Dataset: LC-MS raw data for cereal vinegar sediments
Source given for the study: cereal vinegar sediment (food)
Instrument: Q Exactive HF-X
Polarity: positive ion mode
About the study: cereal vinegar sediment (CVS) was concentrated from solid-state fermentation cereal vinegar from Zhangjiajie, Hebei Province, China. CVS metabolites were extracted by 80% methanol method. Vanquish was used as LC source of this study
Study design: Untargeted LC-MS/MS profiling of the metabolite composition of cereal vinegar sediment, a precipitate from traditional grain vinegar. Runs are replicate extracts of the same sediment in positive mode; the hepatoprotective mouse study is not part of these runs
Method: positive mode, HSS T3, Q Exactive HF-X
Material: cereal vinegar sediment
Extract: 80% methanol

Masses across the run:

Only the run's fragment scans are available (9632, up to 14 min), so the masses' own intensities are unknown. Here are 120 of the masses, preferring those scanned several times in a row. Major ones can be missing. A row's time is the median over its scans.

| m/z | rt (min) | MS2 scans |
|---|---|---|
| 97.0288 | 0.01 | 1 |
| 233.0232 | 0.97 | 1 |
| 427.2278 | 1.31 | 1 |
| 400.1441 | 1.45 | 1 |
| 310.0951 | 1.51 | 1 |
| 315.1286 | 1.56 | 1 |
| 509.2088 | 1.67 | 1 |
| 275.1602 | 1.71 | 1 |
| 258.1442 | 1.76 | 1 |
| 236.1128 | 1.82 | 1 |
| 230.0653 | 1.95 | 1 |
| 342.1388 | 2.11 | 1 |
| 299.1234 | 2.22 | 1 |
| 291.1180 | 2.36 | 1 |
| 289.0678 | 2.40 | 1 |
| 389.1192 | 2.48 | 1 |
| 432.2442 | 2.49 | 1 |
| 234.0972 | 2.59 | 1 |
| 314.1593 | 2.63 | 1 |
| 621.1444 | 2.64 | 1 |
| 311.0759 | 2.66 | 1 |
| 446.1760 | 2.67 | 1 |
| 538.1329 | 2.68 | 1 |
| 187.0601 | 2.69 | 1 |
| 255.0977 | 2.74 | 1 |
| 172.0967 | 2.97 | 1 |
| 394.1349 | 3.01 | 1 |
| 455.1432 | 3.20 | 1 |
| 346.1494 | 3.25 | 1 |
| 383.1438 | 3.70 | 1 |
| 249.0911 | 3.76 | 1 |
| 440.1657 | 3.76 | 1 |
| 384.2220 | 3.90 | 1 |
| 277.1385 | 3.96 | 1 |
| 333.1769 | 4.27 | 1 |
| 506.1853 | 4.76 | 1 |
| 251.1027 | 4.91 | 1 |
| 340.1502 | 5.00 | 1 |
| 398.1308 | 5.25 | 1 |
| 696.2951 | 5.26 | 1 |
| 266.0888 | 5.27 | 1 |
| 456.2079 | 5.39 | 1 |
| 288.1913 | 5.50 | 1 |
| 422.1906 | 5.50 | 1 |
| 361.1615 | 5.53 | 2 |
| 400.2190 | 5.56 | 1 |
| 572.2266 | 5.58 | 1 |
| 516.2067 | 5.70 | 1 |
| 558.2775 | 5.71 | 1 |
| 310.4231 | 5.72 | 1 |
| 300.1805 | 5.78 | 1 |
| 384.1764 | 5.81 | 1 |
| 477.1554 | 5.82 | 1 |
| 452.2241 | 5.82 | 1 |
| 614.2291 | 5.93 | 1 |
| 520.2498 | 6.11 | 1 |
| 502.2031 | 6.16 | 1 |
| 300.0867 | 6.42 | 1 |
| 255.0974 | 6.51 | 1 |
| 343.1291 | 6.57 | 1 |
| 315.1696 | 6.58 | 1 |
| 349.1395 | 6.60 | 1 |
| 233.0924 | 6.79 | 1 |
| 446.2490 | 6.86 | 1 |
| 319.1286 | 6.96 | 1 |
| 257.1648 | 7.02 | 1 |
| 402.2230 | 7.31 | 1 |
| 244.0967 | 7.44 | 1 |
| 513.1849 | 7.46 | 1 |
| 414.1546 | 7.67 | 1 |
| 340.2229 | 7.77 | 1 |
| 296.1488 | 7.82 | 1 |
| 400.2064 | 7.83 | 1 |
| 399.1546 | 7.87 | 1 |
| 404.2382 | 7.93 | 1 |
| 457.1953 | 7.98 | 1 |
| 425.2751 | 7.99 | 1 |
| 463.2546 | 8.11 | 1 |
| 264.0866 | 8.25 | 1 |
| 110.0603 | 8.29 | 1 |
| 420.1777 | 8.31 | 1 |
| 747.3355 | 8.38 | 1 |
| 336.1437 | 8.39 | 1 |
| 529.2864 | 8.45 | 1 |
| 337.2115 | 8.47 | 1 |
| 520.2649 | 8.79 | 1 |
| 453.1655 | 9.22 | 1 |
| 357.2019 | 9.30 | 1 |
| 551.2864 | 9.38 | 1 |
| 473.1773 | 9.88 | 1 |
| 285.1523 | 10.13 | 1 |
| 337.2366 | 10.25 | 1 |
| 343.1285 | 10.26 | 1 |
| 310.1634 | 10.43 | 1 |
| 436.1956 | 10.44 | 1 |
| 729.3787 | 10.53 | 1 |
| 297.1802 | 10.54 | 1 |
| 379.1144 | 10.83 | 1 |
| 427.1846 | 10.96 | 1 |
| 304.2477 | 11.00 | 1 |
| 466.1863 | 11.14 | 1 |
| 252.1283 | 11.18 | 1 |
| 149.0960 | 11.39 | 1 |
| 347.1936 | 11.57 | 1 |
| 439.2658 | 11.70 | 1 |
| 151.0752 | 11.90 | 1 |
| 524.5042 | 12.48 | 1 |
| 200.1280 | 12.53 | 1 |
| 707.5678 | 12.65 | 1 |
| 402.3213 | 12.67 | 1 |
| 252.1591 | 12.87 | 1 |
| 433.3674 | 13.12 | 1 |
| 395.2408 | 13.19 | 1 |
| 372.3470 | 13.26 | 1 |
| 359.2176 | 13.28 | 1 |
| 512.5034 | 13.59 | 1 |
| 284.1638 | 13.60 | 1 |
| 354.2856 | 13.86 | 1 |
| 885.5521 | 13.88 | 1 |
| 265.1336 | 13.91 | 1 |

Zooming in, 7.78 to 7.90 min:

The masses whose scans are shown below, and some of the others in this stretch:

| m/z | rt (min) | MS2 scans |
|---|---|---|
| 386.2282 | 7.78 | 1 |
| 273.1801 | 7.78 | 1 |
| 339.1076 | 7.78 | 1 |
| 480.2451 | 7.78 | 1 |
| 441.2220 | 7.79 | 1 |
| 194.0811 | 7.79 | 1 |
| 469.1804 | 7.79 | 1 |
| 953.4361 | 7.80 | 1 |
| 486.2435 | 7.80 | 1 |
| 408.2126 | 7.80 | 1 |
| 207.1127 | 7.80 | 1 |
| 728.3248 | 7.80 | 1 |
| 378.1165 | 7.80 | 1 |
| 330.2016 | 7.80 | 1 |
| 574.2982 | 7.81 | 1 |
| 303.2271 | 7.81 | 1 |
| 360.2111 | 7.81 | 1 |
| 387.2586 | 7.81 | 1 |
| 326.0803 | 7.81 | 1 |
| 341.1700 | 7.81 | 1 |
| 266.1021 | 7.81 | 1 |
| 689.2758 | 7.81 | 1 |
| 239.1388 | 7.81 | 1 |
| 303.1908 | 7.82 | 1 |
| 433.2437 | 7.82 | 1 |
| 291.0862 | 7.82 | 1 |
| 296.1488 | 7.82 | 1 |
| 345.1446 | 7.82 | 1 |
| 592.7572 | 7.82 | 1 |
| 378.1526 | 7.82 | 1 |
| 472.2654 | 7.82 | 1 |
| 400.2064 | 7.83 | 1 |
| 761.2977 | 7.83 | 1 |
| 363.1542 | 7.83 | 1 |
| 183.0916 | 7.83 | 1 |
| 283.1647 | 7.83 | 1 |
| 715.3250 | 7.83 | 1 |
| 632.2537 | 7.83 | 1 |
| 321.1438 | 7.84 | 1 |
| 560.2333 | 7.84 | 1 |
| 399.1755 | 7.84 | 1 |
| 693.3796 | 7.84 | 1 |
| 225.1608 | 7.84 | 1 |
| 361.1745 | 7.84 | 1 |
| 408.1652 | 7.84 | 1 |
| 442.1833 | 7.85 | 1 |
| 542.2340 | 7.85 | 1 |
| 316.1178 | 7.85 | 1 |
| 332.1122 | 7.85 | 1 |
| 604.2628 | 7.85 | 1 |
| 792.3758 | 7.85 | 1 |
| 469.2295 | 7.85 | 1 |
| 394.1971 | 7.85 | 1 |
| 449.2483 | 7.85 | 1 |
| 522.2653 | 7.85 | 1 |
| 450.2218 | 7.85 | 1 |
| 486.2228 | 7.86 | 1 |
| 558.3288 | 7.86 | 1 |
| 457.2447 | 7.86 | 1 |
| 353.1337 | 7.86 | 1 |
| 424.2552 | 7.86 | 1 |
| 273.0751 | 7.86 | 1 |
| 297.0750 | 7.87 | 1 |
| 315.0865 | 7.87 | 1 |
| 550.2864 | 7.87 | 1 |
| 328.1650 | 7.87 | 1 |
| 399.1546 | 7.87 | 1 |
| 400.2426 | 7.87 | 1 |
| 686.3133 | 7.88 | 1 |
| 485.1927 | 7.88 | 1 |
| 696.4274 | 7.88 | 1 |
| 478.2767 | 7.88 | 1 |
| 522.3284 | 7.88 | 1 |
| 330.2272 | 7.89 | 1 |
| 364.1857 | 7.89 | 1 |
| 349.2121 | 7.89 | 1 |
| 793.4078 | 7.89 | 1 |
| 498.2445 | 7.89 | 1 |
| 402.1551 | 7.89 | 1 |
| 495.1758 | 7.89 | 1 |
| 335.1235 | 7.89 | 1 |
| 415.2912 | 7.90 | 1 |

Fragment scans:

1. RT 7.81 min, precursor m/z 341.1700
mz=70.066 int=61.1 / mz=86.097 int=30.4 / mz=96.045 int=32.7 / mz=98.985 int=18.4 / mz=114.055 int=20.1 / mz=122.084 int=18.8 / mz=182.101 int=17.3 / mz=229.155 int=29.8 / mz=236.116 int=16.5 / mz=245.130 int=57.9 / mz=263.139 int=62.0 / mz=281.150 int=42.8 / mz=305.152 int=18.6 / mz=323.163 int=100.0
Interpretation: Likely formula C16H24N2O6 ([M+H]+, ion C16H25N2O6+). Confidence 0.96.
Peak formulas, by exact mass: 305.152 C16H21N2O4+ loss of 2 H2O; 281.150 C14H21N2O4+ loss of C2H4O2; 263.139 C14H19N2O3+ loss of C2H6O3; 245.130 C14H17N2O2+; 236.116 C12H16N2O3+•; 229.155 C11H21N2O3+; 122.084 C7H10N2+•; 114.055 C5H8NO2+; 96.045 C5H6NO+; 86.097 C5H12N+; 70.066 C4H8N+

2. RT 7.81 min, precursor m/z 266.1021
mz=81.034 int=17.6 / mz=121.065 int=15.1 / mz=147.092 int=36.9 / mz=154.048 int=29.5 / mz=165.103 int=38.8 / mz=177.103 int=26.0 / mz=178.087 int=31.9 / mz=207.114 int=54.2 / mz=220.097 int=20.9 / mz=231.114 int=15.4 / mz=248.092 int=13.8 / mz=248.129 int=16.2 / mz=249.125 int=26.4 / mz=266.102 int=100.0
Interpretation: Tentative composition C13H16NO5+.

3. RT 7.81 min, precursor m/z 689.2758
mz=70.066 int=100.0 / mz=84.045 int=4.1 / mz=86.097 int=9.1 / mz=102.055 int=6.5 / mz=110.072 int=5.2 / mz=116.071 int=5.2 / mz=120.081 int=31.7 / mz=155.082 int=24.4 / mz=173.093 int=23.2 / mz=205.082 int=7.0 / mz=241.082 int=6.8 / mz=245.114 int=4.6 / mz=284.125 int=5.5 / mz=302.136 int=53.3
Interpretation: Small ions: 173.093 C7H13N2O3+, 155.082 C7H11N2O2+, 120.081 C8H10N+, 116.071 C5H10NO2+, 110.072 C5H8N3+, 102.055 C4H8NO2+, 86.097 C5H12N+, 70.066 C4H8N+. Commonly read as 120.081 (phenylalanine immonium), 70.066 (proline immonium), though other structures fit.

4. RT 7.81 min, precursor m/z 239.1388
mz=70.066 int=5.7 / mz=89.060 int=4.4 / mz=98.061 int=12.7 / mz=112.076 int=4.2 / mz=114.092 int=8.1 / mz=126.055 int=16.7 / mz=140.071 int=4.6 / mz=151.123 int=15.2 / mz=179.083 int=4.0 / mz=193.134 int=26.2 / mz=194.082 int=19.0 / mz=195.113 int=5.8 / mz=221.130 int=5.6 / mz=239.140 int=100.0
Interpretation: Likely formula C12H18N2O3 ([M+H]+, ion C12H19N2O3+). Confidence 0.71.
Peak formulas, by exact mass: 239.140 precursor; 221.130 C12H17N2O2+ loss of H2O; 195.113 C10H15N2O2+ loss of C2H4O; 194.082 C10H12NO3+ loss of C2H7N; 193.134 C11H17N2O+ loss of CH2O2; 179.083 C9H11N2O2+ loss of C3H8O; 151.123 C9H15N2+ loss of C3H4O3; 140.071 C7H10NO2+ loss of C5H9NO; 126.055 C6H8NO2+; 114.092 C6H12NO+; 112.076 C6H10NO+; 98.061 C5H8NO+; 70.066 C4H8N+

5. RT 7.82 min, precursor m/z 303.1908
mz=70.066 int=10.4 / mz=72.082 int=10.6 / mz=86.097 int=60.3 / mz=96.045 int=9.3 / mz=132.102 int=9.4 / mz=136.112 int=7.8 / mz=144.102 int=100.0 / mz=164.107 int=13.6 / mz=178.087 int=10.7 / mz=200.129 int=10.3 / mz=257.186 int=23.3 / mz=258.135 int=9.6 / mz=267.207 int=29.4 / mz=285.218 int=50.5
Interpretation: Tentative composition C14H27N2O5+. Confidence 0.57. Likely class: Carboxylic acids and derivatives.
Peak formulas, by exact mass: 258.135 C12H20NO5+ loss of C2H7N; 200.129 C10H18NO3+; 164.107 C10H14NO+; 144.102 C7H14NO2+; 136.112 C9H14N+; 132.102 C6H14NO2+; 96.045 C5H6NO+; 86.097 C5H12N+; 72.082 C4H10N+; 70.066 C4H8N+

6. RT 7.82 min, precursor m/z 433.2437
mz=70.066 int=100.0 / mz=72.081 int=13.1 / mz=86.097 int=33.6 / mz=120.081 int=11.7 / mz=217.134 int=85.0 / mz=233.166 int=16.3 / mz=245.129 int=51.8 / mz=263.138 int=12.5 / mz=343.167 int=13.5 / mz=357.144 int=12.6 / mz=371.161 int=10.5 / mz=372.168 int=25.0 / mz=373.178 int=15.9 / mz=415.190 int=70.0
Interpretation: Tentative composition C22H33N4O5+. Confidence 0.53.
Peak formulas, by exact mass: 373.178 C20H25N2O5+ loss of C2H8N2; 372.168 C20H24N2O5+•; 343.167 C19H23N2O4+ loss of C3H10N2O; 245.129 C14H17N2O2+; 233.166 C14H21N2O+; 217.134 C13H17N2O+; 120.081 C8H10N+; 86.097 C5H12N+; 72.081 C4H10N+; 70.066 C4H8N+

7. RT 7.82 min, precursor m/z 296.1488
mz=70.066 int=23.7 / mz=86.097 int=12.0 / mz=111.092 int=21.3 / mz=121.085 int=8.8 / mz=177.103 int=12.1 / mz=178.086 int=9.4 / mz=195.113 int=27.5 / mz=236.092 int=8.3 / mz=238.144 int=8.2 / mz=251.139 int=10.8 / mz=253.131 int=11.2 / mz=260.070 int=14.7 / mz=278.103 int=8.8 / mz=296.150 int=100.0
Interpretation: Likely formula C15H21NO5 ([M+H]+, ion C15H22NO5+). This scan alone may not settle the call. Confidence 0.76.
Peak formulas, by exact mass: 296.150 precursor; 253.131 C13H19NO4+•; 238.144 C13H20NO3+ loss of C2H2O2; 236.092 C12H14NO4+ loss of C3H8O; 178.086 C10H12NO2+; 86.097 C5H12N+; 70.066 C4H8N+

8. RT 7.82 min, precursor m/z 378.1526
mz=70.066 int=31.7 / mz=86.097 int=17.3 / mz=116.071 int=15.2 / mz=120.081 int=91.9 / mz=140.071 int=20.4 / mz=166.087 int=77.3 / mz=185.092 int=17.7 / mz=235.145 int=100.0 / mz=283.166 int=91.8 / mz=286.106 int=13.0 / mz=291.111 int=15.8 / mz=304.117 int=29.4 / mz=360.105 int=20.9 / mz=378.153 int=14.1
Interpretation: Small ions: 140.071 C7H10NO2+, 120.081 C8H10N+, 116.071 C5H10NO2+, 86.097 C5H12N+, 70.066 C4H8N+. Commonly read as 120.081 (phenylalanine immonium), 86.097 (leucine or isoleucine immonium), 70.066 (proline immonium), though other structures fit.

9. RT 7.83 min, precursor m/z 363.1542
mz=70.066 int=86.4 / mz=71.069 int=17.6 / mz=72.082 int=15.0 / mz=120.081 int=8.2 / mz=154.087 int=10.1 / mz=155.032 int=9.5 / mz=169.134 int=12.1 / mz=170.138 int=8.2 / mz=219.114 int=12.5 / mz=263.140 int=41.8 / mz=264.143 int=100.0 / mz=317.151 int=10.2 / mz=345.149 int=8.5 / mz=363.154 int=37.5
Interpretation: Tentative composition C18H23N2O6+. This ion alone may not settle the call. Confidence 0.67.
Peak formulas, by exact mass: 363.154 precursor; 317.151 C17H21N2O4+ loss of CH2O2; 263.140 C14H19N2O3+; 219.114 C12H15N2O2+; 169.134 C9H17N2O+; 154.087 C8H12NO2+; 120.081 C8H10N+; 72.082 C4H10N+; 70.066 C4H8N+

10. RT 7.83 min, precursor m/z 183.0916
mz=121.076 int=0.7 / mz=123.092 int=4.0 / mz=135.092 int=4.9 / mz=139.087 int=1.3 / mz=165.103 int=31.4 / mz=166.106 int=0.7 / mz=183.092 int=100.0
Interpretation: Small ions: 135.092 C8H11N2+.

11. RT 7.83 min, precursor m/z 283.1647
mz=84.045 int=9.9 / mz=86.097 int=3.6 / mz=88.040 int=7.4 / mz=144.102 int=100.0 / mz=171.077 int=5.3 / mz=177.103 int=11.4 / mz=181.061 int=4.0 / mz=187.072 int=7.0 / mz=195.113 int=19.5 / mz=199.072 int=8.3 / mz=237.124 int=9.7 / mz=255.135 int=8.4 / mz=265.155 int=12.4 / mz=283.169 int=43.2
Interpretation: Tentative composition C14H23N2O4+. Confidence 0.72.
Peak formulas, by exact mass: 283.169 precursor; 265.155 C14H21N2O3+ loss of H2O; 255.135 C12H19N2O4+ loss of C2H4; 237.124 C12H17N2O3+ loss of C2H6O; 199.072 C8H11N2O4+ loss of C6H12; 195.113 C10H15N2O2+ loss of C4H8O2; 187.072 C7H11N2O4+ loss of C7H12; 177.103 C10H13N2O+; 171.077 C7H11N2O3+; 144.102 C7H14NO2+; 88.040 C3H6NO2+; 84.045 C4H6NO+

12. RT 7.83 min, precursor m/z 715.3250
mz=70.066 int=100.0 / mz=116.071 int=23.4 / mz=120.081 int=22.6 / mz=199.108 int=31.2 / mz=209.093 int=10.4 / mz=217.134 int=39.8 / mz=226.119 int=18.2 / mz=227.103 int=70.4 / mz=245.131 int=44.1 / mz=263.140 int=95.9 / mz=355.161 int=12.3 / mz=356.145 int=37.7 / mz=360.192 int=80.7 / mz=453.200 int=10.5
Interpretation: Small ions: 120.081 C8H10N+, 116.071 C5H10NO2+, 70.066 C4H8N+. Commonly read as 120.081 (phenylalanine immonium), 70.066 (proline immonium), though other structures fit.

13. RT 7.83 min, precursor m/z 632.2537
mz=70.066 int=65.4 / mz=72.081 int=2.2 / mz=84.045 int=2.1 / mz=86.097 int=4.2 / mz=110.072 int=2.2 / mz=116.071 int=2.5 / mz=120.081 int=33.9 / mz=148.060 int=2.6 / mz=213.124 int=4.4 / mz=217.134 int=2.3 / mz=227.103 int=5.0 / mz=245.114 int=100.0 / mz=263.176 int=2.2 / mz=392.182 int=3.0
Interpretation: Small ions: 120.081 C8H10N+, 70.066 C4H8N+. Commonly read as 120.081 (phenylalanine immonium), 70.066 (proline immonium), though other structures fit.

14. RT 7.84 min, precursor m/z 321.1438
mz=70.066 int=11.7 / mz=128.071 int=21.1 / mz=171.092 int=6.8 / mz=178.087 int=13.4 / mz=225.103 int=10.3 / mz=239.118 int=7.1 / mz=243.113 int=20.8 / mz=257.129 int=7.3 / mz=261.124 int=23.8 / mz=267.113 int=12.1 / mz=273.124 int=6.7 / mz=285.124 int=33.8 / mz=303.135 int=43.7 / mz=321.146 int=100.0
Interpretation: Tentative composition C16H21N2O5+. Confidence 0.87.
Peak formulas, by exact mass: 321.146 precursor; 303.135 C16H19N2O4+ loss of H2O; 285.124 C16H17N2O3+ loss of 2 H2O; 273.124 C15H17N2O3+ loss of CH4O2; 267.113 C16H15N2O2+ loss of 3 H2O; 261.124 C14H17N2O3+ loss of C2H4O2; 257.129 C15H17N2O2+ loss of CH2O2 + H2O; 243.113 C14H15N2O2+ loss of C2H6O3; 225.103 C14H13N2O+; 178.087 C10H12NO2+; 171.092 C11H11N2+; 128.071 C6H10NO2+; 70.066 C4H8N+

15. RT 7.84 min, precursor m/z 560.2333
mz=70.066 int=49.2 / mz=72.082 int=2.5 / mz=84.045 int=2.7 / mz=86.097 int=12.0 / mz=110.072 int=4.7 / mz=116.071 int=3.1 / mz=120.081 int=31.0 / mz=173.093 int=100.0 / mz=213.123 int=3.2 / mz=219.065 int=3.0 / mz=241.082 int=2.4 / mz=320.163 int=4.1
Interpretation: Likely formula C26H33N5O9 ([M+H]+, ion C26H34N5O9+). Confidence 0.78.
Peak formulas, by exact mass: 173.093 C7H13N2O3+; 120.081 C8H10N+; 110.072 C5H8N3+; 86.097 C5H12N+; 70.066 C4H8N+
Structure candidates for C26H33N5O9 [M+H]+, most likely first: O=C(O)CCC(NC(=O)C1CCC(=O)N1)C(=O)NC(Cc1ccccc1)C(=O)N1CCCC1C(=O)NCC(=O)O (in silico) (21%); other (79%)

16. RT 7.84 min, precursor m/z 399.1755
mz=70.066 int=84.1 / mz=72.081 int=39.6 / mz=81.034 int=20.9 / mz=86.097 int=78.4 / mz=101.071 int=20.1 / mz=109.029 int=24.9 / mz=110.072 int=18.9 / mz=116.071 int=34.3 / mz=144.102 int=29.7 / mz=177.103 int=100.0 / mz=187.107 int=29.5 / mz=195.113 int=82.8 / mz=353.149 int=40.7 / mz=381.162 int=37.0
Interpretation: Tentative composition C18H27N2O8+. This ion alone may not settle the call. Confidence 0.56.
Peak formulas, by exact mass: 353.149 C17H23NO7+•; 195.113 C10H15N2O2+; 177.103 C10H13N2O+; 144.102 C7H14NO2+; 116.071 C5H10NO2+; 109.029 C6H5O2+; 101.071 C4H9N2O+; 86.097 C5H12N+; 81.034 C5H5O+; 72.081 C4H10N+; 70.066 C4H8N+

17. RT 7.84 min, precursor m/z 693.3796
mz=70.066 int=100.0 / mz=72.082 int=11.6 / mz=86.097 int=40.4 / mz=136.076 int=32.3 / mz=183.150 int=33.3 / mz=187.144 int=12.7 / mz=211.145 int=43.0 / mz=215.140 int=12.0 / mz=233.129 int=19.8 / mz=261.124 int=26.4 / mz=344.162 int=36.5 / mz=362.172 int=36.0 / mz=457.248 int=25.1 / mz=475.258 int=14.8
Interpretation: Likely formula C33H52N6O10 ([M+H]+, ion C33H53N6O10+). Confidence 0.86.
Peak formulas, by exact mass: 475.258 C24H35N4O6+; 362.172 C18H24N3O5+; 344.162 C18H22N3O4+; 261.124 C14H17N2O3+; 215.140 C10H19N2O3+; 211.145 C11H19N2O2+; 183.150 C10H19N2O+; 136.076 C8H10NO+; 86.097 C5H12N+; 72.082 C4H10N+; 70.066 C4H8N+

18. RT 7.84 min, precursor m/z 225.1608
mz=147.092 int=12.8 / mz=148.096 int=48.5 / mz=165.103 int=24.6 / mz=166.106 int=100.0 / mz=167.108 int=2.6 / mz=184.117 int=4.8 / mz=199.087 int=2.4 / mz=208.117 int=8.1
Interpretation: Small ions: 165.103 C9H13N2O+.

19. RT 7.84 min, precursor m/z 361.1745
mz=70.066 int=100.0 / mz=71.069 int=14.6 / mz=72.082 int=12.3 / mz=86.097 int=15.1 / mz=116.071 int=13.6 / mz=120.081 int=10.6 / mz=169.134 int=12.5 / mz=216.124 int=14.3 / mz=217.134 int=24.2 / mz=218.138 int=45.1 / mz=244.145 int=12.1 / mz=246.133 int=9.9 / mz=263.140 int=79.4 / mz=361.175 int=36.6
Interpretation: Small ions: 169.134 C9H17N2O+, 120.081 C8H10N+, 116.071 C5H10NO2+, 86.097 C5H12N+, 72.082 C4H10N+, 70.066 C4H8N+. Commonly read as 86.097 (leucine or isoleucine immonium), 70.066 (proline immonium), though other structures fit.

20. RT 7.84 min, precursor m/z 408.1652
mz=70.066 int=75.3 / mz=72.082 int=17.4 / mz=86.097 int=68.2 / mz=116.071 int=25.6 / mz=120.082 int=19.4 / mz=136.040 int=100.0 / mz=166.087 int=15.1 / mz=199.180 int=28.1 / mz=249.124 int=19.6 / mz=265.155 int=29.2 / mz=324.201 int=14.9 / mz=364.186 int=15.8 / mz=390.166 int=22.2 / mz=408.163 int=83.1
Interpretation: Small ions: 120.082 C8H10N+, 116.071 C5H10NO2+, 86.097 C5H12N+, 70.066 C4H8N+. Commonly read as 120.082 (phenylalanine immonium), 86.097 (leucine or isoleucine immonium), 70.066 (proline immonium), though other structures fit.

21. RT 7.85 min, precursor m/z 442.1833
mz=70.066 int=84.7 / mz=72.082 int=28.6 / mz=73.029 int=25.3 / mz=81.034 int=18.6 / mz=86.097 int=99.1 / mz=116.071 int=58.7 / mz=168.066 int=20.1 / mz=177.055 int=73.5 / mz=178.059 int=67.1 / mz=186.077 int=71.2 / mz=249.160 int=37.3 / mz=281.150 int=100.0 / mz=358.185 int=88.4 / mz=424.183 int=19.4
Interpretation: Small ions: 168.066 C8H10NO3+, 116.071 C5H10NO2+, 86.097 C5H12N+, 81.034 C5H5O+, 73.029 C3H5O2+, 70.066 C4H8N+. Commonly read as 86.097 (leucine or isoleucine immonium), 70.066 (proline immonium), though other structures fit.

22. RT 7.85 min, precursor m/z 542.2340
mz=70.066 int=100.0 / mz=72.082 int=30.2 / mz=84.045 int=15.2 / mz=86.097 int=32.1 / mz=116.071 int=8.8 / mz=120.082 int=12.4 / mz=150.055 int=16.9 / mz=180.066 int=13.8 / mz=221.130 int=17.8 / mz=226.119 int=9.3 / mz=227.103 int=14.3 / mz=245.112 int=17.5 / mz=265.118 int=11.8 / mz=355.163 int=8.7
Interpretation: Small ions: 120.082 C8H10N+, 116.071 C5H10NO2+, 86.097 C5H12N+, 84.045 C4H6NO+, 72.082 C4H10N+, 70.066 C4H8N+. Commonly read as 86.097 (leucine or isoleucine immonium), 84.045 (glutamate or glutamine fragment), 70.066 (proline immonium), though other structures fit.

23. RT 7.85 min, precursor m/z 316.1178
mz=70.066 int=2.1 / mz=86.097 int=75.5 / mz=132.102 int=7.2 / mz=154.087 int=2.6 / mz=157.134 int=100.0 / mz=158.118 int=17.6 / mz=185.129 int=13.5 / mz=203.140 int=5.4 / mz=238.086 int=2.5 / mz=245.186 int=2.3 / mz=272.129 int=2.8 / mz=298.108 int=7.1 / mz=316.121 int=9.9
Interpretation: Tentative composition C17H18NO5+. This ion alone may not settle the call. Much of the strong signal is not assigned to this ion.

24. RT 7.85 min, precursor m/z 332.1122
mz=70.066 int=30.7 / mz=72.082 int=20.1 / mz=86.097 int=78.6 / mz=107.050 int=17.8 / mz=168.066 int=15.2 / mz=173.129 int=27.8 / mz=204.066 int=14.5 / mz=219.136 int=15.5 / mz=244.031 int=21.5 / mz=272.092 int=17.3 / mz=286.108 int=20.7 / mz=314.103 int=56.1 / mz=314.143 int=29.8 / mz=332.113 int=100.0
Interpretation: Ion formula C17H18NO6+; adduct and structure open. Confidence 0.95.
Peak formulas, by exact mass: 332.113 precursor; 314.103 C17H16NO5+ loss of H2O; 286.108 C16H16NO4+ loss of CH2O2; 272.092 C15H14NO4+ loss of C2H4O2; 204.066 C11H10NO3+; 168.066 C8H10NO3+; 107.050 C7H7O+; 86.097 C5H12N+; 72.082 C4H10N+; 70.066 C4H8N+

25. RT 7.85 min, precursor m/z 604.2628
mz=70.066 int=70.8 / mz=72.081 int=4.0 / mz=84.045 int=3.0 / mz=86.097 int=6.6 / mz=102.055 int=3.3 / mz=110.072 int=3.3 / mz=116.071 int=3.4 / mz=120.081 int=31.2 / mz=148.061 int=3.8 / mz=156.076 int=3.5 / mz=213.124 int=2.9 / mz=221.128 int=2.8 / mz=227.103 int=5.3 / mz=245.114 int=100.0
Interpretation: Ion formula C28H38N5O10+; adduct and structure open. Confidence 0.99.
Peak formulas, by exact mass: 245.114 C10H17N2O5+; 227.103 C10H15N2O4+; 120.081 C8H10N+; 86.097 C5H12N+; 70.066 C4H8N+

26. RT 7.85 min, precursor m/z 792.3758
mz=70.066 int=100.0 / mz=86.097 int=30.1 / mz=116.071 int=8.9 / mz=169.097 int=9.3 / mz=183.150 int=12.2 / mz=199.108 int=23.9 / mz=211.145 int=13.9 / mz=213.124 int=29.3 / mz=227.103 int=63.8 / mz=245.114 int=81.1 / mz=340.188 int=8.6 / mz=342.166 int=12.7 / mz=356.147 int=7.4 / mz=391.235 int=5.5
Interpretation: Small ions: 116.071 C5H10NO2+, 86.097 C5H12N+, 70.066 C4H8N+. Commonly read as 86.097 (leucine or isoleucine immonium), 70.066 (proline immonium), though other structures fit.

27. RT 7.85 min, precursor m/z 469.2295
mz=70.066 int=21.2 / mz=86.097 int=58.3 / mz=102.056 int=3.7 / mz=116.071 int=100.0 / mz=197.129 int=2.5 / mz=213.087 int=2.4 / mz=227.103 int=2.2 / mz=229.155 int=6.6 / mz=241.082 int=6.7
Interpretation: Ion formula C21H33N4O8+; adduct and structure open. Confidence 0.99. Likely class: Polypeptides.
Peak formulas, by exact mass: 241.082 C10H13N2O5+; 229.155 C11H21N2O3+; 116.071 C5H10NO2+; 86.097 C5H12N+; 70.066 C4H8N+

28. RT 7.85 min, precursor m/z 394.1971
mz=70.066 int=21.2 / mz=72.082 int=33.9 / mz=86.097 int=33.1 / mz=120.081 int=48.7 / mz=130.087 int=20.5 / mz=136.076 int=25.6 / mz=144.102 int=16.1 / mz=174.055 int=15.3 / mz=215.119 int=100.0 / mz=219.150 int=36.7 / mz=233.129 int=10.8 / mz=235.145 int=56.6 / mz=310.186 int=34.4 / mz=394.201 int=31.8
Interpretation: Likely formula C19H27N3O6 ([M+H]+, ion C19H28N3O6+). Confidence 0.72.
Peak formulas, by exact mass: 394.201 precursor; 235.145 C13H19N2O2+; 233.129 C13H17N2O2+; 219.150 C13H19N2O+; 215.119 C13H15N2O+; 174.055 C10H8NO2+; 144.102 C7H14NO2+; 136.076 C8H10NO+; 130.087 C6H12NO2+; 120.081 C8H10N+; 86.097 C5H12N+; 72.082 C4H10N+; 70.066 C4H8N+
Structure candidates for C19H27N3O6 [M+H]+, most likely first: Val-Phe-Glu, CC(C)C(N)C(=O)NC(Cc1ccccc1)C(=O)NC(CCC(=O)O)C(=O)O (6%); Val-Glu-Phe, CC(C)C(N)C(=O)NC(CCC(=O)O)C(=O)NC(Cc1ccccc1)C(=O)O (4%); Phe-Val-Glu, CC(C)C(NC(=O)C(N)Cc1ccccc1)C(=O)NC(CCC(=O)O)C(=O)O (3%); other (87%)

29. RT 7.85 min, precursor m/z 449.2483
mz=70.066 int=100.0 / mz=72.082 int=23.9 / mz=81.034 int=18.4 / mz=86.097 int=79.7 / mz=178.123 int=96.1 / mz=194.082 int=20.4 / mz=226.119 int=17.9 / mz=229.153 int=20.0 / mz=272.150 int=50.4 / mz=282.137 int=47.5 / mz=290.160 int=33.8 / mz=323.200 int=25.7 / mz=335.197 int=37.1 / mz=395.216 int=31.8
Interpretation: Small ions: 86.097 C5H12N+, 81.034 C5H5O+, 72.082 C4H10N+, 70.066 C4H8N+. Commonly read as 86.097 (leucine or isoleucine immonium), 70.066 (proline immonium), though other structures fit.

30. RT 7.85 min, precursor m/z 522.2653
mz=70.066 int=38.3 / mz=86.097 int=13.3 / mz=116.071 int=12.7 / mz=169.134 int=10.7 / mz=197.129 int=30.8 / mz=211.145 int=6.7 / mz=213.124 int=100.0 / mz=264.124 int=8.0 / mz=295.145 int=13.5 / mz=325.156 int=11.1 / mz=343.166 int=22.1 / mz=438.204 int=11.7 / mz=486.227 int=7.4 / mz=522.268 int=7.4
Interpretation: Small ions: 169.134 C9H17N2O+, 116.071 C5H10NO2+, 86.097 C5H12N+, 70.066 C4H8N+. Commonly read as 70.066 (proline immonium), though other structures fit.

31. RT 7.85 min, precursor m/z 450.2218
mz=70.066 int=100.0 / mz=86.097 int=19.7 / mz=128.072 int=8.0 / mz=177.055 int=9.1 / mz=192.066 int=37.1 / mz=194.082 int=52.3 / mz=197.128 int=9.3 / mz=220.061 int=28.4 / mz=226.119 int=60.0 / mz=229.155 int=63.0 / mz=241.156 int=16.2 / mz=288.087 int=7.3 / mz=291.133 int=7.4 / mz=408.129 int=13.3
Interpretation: Small ions: 128.072 C6H10NO2+, 86.097 C5H12N+, 70.066 C4H8N+. Commonly read as 86.097 (leucine or isoleucine immonium), 70.066 (proline immonium), though other structures fit.

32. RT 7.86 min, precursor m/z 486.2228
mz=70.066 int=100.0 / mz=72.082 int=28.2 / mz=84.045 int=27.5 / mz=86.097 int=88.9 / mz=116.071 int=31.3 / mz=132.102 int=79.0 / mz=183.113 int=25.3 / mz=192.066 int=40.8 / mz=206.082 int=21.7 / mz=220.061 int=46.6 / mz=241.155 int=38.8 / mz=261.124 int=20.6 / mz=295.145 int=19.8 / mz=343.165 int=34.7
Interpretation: Small ions: 132.102 C6H14NO2+, 116.071 C5H10NO2+, 86.097 C5H12N+, 84.045 C4H6NO+, 72.082 C4H10N+, 70.066 C4H8N+. Commonly read as 86.097 (leucine or isoleucine immonium), 84.045 (glutamate or glutamine fragment), 70.066 (proline immonium), though other structures fit. Ranked ion formulas (unconfirmed): C25H32N3O7+, score 0.41.

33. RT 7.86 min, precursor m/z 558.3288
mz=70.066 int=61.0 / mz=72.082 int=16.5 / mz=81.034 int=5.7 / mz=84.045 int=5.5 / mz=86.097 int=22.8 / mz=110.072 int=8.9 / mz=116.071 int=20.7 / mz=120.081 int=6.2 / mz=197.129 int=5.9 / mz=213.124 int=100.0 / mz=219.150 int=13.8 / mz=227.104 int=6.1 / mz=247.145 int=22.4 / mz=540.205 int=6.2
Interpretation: Small ions: 120.081 C8H10N+, 116.071 C5H10NO2+, 110.072 C5H8N3+, 86.097 C5H12N+, 84.045 C4H6NO+, 81.034 C5H5O+, 72.082 C4H10N+, 70.066 C4H8N+. Commonly read as 86.097 (leucine or isoleucine immonium), 70.066 (proline immonium), though other structures fit.

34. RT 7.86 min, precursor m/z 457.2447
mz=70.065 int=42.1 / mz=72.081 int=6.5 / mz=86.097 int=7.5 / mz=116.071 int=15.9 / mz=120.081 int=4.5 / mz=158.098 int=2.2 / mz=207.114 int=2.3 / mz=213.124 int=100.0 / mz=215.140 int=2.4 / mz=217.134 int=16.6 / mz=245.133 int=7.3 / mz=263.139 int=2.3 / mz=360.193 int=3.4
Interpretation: Likely formula C24H32N4O5 ([M+H]+, ion C24H33N4O5+). Confidence 0.99. Likely class: Polypeptides.
Peak formulas, by exact mass: 245.133 C19H17+; 217.134 C13H17N2O+; 213.124 C10H17N2O3+; 120.081 C8H10N+; 116.071 C5H10NO2+; 86.097 C5H12N+; 72.081 C4H10N+; 70.065 C4H8N+
Structure candidates for C24H32N4O5 [M+H]+, most likely first: O=C(NC(Cc1ccccc1)C(=O)N1CCCC1C(=O)N1CCCC1C(=O)O)C1CCCN1 (in silico) (11%); NC(Cc1ccccc1)C(=O)N1CCCC1C(=O)N1CCCC1C(=O)N1CCCC1C(=O)O (in silico) (6%); other (83%)

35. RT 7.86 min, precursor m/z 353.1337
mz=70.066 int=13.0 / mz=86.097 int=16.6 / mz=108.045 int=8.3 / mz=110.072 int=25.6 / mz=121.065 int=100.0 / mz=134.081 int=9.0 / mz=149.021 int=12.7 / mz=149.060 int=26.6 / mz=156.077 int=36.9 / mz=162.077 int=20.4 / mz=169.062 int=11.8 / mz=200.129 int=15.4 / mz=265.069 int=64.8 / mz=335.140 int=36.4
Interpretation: Ion formula C16H21N2O7+; adduct and structure open. This ion alone may not settle the call. Confidence 0.94.
Peak formulas, by exact mass: 200.129 C10H18NO3+; 169.062 C7H9N2O3+; 162.077 C6H12NO4+; 149.060 C9H9O2+; 134.081 C5H12NO3+; 121.065 C8H9O+; 108.045 C6H6NO+; 86.097 C5H12N+; 70.066 C4H8N+

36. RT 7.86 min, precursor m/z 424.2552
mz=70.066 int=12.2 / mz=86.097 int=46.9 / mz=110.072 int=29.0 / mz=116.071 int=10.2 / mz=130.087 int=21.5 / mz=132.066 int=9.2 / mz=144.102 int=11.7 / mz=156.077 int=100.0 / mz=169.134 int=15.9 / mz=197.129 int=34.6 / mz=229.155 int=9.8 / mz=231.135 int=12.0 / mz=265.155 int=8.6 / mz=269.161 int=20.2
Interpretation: Likely formula C20H33N5O5 ([M+H]+, ion C20H34N5O5+). Confidence 0.97. Likely class: Polypeptides.
Peak formulas, by exact mass: 269.161 C12H21N4O3+; 265.155 C14H21N2O3+; 231.135 C10H19N2O4+; 229.155 C11H21N2O3+; 197.129 C10H17N2O2+; 169.134 C9H17N2O+; 156.077 C6H10N3O2+; 144.102 C7H14NO2+; 132.066 C5H10NO3+; 130.087 C6H12NO2+; 116.071 C5H10NO2+; 110.072 C5H8N3+; 86.097 C5H12N+; 70.066 C4H8N+

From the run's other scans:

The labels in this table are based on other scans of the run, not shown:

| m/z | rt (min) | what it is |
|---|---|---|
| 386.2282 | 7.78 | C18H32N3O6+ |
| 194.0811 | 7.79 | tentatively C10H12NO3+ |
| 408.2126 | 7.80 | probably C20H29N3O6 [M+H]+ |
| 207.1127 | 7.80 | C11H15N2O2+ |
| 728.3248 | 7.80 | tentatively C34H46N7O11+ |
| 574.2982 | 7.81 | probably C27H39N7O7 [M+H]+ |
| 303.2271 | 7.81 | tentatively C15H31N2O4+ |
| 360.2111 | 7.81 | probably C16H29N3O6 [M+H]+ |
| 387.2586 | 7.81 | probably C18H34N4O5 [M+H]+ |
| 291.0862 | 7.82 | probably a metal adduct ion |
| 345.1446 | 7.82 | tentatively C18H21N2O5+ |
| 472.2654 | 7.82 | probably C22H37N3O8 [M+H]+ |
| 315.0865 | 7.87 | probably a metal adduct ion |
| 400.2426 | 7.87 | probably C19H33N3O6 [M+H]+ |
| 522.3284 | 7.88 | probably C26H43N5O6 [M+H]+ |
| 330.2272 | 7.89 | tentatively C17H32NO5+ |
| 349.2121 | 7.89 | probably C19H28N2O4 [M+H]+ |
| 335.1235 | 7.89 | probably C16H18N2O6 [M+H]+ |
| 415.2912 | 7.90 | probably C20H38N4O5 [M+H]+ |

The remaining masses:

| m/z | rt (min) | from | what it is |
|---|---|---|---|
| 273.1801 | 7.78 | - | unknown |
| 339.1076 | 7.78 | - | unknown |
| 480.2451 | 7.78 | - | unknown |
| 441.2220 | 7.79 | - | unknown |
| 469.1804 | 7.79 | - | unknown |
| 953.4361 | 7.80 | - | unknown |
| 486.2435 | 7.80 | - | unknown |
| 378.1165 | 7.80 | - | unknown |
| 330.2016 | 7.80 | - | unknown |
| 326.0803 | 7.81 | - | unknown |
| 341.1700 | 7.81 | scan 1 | probably C16H24N2O6 [M+H]+ |
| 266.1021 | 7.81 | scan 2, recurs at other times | tentatively C13H16NO5+ (perhaps background, or a peak's tail) |
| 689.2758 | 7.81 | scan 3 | unknown |
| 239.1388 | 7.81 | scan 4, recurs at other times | probably C12H18N2O3 [M+H]+ (perhaps background, or a peak's tail) |
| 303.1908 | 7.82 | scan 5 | tentatively C14H27N2O5+ |
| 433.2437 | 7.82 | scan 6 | tentatively C22H33N4O5+ |
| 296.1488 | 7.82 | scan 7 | probably C15H21NO5 [M+H]+ |
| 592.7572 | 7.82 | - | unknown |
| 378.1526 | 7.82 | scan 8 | unknown |
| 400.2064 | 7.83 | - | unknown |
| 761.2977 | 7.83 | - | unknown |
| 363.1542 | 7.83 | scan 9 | tentatively C18H23N2O6+ |
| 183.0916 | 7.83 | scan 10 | unknown |
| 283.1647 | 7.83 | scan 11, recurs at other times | tentatively C14H23N2O4+ (perhaps background, or a peak's tail) |
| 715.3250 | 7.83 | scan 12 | unknown |
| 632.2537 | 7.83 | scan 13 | unknown |
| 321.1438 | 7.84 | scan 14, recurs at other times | tentatively C16H21N2O5+ (perhaps background, or a peak's tail) |
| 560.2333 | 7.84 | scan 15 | probably C26H33N5O9 [M+H]+ |
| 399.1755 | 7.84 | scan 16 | tentatively C18H27N2O8+ |
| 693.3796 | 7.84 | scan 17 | probably C33H52N6O10 [M+H]+ |
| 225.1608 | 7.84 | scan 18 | unknown |
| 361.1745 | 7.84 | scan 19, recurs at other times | unknown (perhaps background, or a peak's tail) |
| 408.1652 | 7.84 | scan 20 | unknown |
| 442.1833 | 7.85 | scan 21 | unknown |
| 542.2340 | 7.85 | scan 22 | unknown |
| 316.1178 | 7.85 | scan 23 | tentatively C17H18NO5+ (the spectrum may be mixed) |
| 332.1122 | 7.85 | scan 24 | C17H18NO6+ |
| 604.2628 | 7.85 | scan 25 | C28H38N5O10+ |
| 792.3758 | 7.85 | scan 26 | unknown |
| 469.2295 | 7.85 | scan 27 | C21H33N4O8+ |
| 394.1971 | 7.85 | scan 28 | probably C19H27N3O6 [M+H]+ |
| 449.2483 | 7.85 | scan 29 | unknown |
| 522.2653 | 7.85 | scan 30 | unknown |
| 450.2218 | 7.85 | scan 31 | unknown |
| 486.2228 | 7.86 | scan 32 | unknown |
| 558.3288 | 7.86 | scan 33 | unknown |
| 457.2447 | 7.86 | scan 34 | probably C24H32N4O5 [M+H]+ |
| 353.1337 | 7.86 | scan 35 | probably C16H21N2O7+ |
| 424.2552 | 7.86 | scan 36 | probably C20H33N5O5 [M+H]+ |
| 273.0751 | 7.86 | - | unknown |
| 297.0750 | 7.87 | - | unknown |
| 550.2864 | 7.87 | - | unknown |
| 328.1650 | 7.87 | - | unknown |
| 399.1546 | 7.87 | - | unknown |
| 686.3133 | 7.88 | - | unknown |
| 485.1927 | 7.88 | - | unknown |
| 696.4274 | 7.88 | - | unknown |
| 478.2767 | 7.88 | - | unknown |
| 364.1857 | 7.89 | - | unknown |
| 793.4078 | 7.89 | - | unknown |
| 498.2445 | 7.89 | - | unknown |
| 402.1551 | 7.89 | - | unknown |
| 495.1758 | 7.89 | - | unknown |